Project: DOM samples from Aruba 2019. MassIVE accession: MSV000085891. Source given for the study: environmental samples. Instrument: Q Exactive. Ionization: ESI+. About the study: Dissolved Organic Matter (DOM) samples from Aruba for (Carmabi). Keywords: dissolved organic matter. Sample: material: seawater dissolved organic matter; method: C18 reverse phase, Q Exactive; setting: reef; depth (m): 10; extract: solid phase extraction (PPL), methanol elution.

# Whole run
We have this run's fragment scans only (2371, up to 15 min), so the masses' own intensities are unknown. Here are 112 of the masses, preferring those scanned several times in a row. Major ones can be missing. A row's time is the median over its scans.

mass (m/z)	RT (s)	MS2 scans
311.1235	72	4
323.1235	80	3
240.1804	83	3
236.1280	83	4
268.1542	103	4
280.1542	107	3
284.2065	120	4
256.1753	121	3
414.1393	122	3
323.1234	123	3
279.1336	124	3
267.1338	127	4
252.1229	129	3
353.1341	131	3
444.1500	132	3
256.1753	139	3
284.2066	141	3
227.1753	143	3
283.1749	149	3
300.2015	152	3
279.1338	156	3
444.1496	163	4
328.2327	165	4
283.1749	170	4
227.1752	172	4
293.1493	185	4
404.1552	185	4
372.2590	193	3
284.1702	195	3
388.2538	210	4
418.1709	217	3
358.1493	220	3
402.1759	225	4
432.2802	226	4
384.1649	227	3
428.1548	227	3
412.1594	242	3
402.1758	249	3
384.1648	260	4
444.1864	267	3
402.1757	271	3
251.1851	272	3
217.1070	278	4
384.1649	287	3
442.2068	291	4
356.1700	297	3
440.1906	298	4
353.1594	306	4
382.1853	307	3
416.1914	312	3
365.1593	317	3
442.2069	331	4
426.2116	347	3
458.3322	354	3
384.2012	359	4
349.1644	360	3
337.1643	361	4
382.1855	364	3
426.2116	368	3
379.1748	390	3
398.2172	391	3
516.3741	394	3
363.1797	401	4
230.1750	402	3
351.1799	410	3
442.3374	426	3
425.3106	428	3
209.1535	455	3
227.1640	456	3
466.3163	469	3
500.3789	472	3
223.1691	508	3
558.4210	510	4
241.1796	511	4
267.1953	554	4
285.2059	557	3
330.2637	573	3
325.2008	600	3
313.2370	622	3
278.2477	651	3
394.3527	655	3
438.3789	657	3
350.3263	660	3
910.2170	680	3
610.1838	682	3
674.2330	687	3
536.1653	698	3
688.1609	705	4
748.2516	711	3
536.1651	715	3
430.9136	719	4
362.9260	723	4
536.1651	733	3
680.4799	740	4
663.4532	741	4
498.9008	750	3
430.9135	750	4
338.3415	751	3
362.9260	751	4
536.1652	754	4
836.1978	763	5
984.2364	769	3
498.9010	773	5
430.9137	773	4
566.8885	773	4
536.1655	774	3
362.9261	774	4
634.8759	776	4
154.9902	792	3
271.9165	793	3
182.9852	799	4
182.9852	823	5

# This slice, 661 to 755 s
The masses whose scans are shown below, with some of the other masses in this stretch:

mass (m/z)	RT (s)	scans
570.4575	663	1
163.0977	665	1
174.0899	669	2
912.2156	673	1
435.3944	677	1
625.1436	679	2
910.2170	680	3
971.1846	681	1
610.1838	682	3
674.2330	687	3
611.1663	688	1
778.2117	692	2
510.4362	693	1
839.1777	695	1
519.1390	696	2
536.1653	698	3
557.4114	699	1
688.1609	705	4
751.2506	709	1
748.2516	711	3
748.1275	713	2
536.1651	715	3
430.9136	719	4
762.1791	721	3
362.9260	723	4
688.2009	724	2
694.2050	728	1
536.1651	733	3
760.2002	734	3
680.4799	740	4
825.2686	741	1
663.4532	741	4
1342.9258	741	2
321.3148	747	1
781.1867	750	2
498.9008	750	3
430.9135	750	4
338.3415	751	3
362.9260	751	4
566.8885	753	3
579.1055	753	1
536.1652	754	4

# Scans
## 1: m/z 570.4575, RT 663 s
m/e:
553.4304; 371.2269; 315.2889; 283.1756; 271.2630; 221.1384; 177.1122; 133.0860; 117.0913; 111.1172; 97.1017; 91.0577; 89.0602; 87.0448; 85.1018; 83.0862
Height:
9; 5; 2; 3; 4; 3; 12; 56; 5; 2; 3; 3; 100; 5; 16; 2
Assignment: Level 3: related to the [M+NH4]+ ion of Polidocanol, CCCCCCCCCCCCOCCOCCOCCOCCOCCOCCOCCOCCOCCO, with -CH2O (-30.0106 Da). 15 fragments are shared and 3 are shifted. Formula C29H60O9, [M+NH4]+. The formula is firmer than the structure.
Peaks:
  83.0862 C6H11+
  85.1018 C6H13+
  87.0448 C4H7O2+
  89.0602 C4H9O2+
  97.1017 C7H13+
  111.1172 C8H15+
  117.0913 C6H13O2+
  133.0860 C6H13O3+
  177.1122 C8H17O4+
  221.1384 C10H21O5+
  271.2630 C17H35O2+
  283.1756 C12H27O7+
  371.2269 C16H35O9+
  553.4304 C29H61O9+ (loss of NH3)

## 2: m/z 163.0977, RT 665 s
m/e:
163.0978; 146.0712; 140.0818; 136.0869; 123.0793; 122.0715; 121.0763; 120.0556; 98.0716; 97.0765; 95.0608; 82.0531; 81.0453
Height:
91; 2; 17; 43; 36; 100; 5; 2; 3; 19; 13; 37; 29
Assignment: Ion formula C8H11N4+; adduct and structure open. Confidence 1.00.
Peaks:
  81.0453 C4H5N2+ (loss of C4H6N2)
  95.0608 C5H7N2+ (loss of C3H4N2)
  97.0765 C5H9N2+ (loss of C3H2N2)
  121.0763 C7H9N2+ (loss of CH2N2)
  122.0715 C6H8N3+ (loss of C2H3N)
  123.0793 C6H9N3+•
  136.0869 C7H10N3+ (loss of HCN)
  163.0978 C8H11N4+ precursor

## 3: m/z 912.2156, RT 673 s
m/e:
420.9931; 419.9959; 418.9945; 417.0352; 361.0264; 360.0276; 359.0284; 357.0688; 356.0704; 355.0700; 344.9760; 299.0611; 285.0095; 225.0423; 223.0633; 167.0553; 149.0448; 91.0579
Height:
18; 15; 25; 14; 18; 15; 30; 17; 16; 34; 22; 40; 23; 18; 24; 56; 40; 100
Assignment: Likely siloxane background ion. Confidence 0.95.

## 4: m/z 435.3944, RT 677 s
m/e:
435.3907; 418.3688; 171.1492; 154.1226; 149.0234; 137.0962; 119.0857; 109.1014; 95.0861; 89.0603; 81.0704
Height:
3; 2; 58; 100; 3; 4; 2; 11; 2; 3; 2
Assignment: Ion formula C27H51N2O2+; adduct and structure open. Confidence 1.00.
Peaks:
  109.1014 C8H13+
  154.1226 C9H16NO+
  171.1492 C9H19N2O+
  435.3907 C27H51N2O2+ precursor

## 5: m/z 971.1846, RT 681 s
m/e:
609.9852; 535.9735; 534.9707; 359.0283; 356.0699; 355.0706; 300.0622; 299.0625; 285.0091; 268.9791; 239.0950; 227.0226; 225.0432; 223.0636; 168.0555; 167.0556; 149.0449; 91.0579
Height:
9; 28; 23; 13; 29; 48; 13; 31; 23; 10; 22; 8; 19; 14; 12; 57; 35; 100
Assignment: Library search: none. Formula: undetermined. Small ions: 168.0555 C10H6N3+, 149.0449 C5H9O5+.

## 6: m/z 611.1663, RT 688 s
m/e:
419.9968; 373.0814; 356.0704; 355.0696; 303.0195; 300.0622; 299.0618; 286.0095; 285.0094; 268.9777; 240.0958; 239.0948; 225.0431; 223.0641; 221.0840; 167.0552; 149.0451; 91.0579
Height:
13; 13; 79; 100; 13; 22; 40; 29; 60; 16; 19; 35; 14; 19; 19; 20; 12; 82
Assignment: Likely siloxane background ion. Confidence 0.95.

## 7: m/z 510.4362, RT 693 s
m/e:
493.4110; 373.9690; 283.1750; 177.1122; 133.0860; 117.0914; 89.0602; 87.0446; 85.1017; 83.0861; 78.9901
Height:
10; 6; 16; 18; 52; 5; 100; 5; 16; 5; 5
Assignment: Likely formula C27H56O7 ([M+NH4]+, ion C27H60NO7+). Confidence 0.97. Class: Organooxygen compounds.
Peaks:
  83.0861 C6H11+
  85.1017 C6H13+
  87.0446 C4H7O2+
  117.0914 C6H13O2+
  283.1750 C12H27O7+
  493.4110 C27H57O7+ (loss of NH3)
Possible structures for C27H56O7 [M+NH4]+ (probability):
  0.50 CCCCCCCCCCCCCCCOCCOCCOCCOCCOCCOCCO
  0.50 none of these

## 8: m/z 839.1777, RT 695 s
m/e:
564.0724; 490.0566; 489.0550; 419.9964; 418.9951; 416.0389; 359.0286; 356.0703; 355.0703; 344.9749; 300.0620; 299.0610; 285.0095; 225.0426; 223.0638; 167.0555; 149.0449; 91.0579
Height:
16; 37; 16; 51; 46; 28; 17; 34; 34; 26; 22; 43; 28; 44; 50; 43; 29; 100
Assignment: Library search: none. Formula: undetermined. Small ions: 149.0449 C5H9O5+.

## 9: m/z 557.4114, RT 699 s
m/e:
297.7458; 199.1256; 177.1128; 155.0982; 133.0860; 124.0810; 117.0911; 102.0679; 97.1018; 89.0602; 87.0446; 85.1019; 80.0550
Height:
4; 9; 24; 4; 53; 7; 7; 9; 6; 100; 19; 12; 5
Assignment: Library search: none. Formula: undetermined. Small ions: 133.0860 C6H13O3+, 117.0911 C6H13O2+, 89.0602 C4H9O2+, 87.0446 C4H7O2+. Commonly read as 133.0860 (polyethylene glycol unit), 89.0602 (polyethylene glycol unit), though other structures fit.

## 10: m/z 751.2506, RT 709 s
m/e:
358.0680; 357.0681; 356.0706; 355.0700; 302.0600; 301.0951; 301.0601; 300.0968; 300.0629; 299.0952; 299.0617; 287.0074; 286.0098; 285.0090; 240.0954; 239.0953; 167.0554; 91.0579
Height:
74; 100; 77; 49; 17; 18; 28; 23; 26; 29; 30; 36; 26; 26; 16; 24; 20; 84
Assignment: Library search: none. Formula: undetermined.

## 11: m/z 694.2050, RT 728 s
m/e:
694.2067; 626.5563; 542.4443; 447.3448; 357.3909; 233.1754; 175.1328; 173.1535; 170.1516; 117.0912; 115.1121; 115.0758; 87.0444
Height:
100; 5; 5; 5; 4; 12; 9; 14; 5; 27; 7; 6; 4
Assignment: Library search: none. Tentative formulas, best first: C24H40NO22+, score 0.28. Small ions: 173.1535 C10H21O2+, 117.0912 C6H13O2+, 115.1121 C7H15O+, 115.0758 C6H11O2+, 87.0444 C4H7O2+.

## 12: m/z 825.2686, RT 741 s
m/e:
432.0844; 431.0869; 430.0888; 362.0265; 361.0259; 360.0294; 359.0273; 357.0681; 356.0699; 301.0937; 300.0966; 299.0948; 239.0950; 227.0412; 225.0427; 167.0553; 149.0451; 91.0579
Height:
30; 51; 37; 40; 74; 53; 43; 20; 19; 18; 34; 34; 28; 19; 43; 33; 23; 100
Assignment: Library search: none. Formula: undetermined. Small ions: 149.0451 C5H9O5+.

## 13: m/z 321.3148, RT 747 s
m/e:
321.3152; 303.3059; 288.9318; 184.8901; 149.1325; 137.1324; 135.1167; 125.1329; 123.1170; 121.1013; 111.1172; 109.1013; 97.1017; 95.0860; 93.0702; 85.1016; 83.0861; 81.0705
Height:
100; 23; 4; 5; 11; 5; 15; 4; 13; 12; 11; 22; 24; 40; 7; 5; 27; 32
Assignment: Ion formula C22H41O+; adduct and structure open. Confidence 1.00. Class: Fatty Acyls.
Peaks:
  81.0705 C6H9+
  83.0861 C6H11+
  85.1016 C6H13+
  93.0702 C7H9+
  95.0860 C7H11+
  97.1017 C7H13+
  109.1013 C8H13+
  111.1172 C8H15+
  121.1013 C9H13+
  123.1170 C9H15+
  125.1329 C9H17+
  135.1167 C10H15+
  137.1324 C10H17+
  149.1325 C11H17+
  303.3059 C22H39+ (loss of H2O)
  321.3152 C22H41O+ precursor

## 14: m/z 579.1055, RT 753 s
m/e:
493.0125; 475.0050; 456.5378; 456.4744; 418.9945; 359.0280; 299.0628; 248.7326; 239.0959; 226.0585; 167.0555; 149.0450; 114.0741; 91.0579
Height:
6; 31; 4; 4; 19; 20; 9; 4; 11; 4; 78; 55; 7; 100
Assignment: Likely siloxane background ion. Confidence 0.95.

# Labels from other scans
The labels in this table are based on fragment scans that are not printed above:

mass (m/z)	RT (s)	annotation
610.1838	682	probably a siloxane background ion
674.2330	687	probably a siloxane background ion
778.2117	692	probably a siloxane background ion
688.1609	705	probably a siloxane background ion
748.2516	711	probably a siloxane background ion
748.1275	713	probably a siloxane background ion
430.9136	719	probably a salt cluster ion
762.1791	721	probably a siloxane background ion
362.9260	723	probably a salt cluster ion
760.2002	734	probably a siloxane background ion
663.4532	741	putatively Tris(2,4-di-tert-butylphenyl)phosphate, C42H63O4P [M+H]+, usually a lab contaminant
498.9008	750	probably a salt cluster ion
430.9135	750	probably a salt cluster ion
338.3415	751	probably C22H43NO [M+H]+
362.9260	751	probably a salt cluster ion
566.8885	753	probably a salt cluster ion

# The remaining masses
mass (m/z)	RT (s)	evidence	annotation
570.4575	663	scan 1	probably C29H60O9 [M+NH4]+, in a PEG-type series, so probably a contaminant
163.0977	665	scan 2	C8H11N4+
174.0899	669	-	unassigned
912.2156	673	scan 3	probably a siloxane background ion
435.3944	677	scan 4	C27H51N2O2+
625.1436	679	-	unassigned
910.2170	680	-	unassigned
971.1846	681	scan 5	unassigned
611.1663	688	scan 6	probably a siloxane background ion
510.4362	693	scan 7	probably C27H56O7 [M+NH4]+
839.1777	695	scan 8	unassigned
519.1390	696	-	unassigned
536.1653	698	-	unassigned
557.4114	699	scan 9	unassigned
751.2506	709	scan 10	unassigned
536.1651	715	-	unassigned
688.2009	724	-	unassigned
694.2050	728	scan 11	unassigned
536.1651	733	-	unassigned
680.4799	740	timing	probably [M+NH4]+ of the molecule that gives 663.4532 (putatively Tris(2,4-di-tert-butylphenyl)phosphate), usually a lab contaminant
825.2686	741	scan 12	unassigned
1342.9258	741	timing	probably [2M+NH4]+ of the molecule that gives 663.4532 (putatively Tris(2,4-di-tert-butylphenyl)phosphate), usually a lab contaminant
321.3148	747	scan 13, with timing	probably [M+H-NH3]+ of the molecule that gives 338.3415 (C22H43NO)
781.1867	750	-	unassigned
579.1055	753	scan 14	probably a siloxane background ion
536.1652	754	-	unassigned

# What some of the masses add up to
- At 741 s, 3 masses probably come from one molecule, putatively Tris(2,4-di-tert-butylphenyl)phosphate (C42H63O4P), usually a lab contaminant: 663.4532 [M+H]+, 680.4799 [M+NH4]+ and 1342.9258 [2M+NH4]+.
- At 751 s, 2 masses probably come from one molecule, C22H43NO: 338.3415 [M+H]+ and 321.3148 [M+H-NH3]+.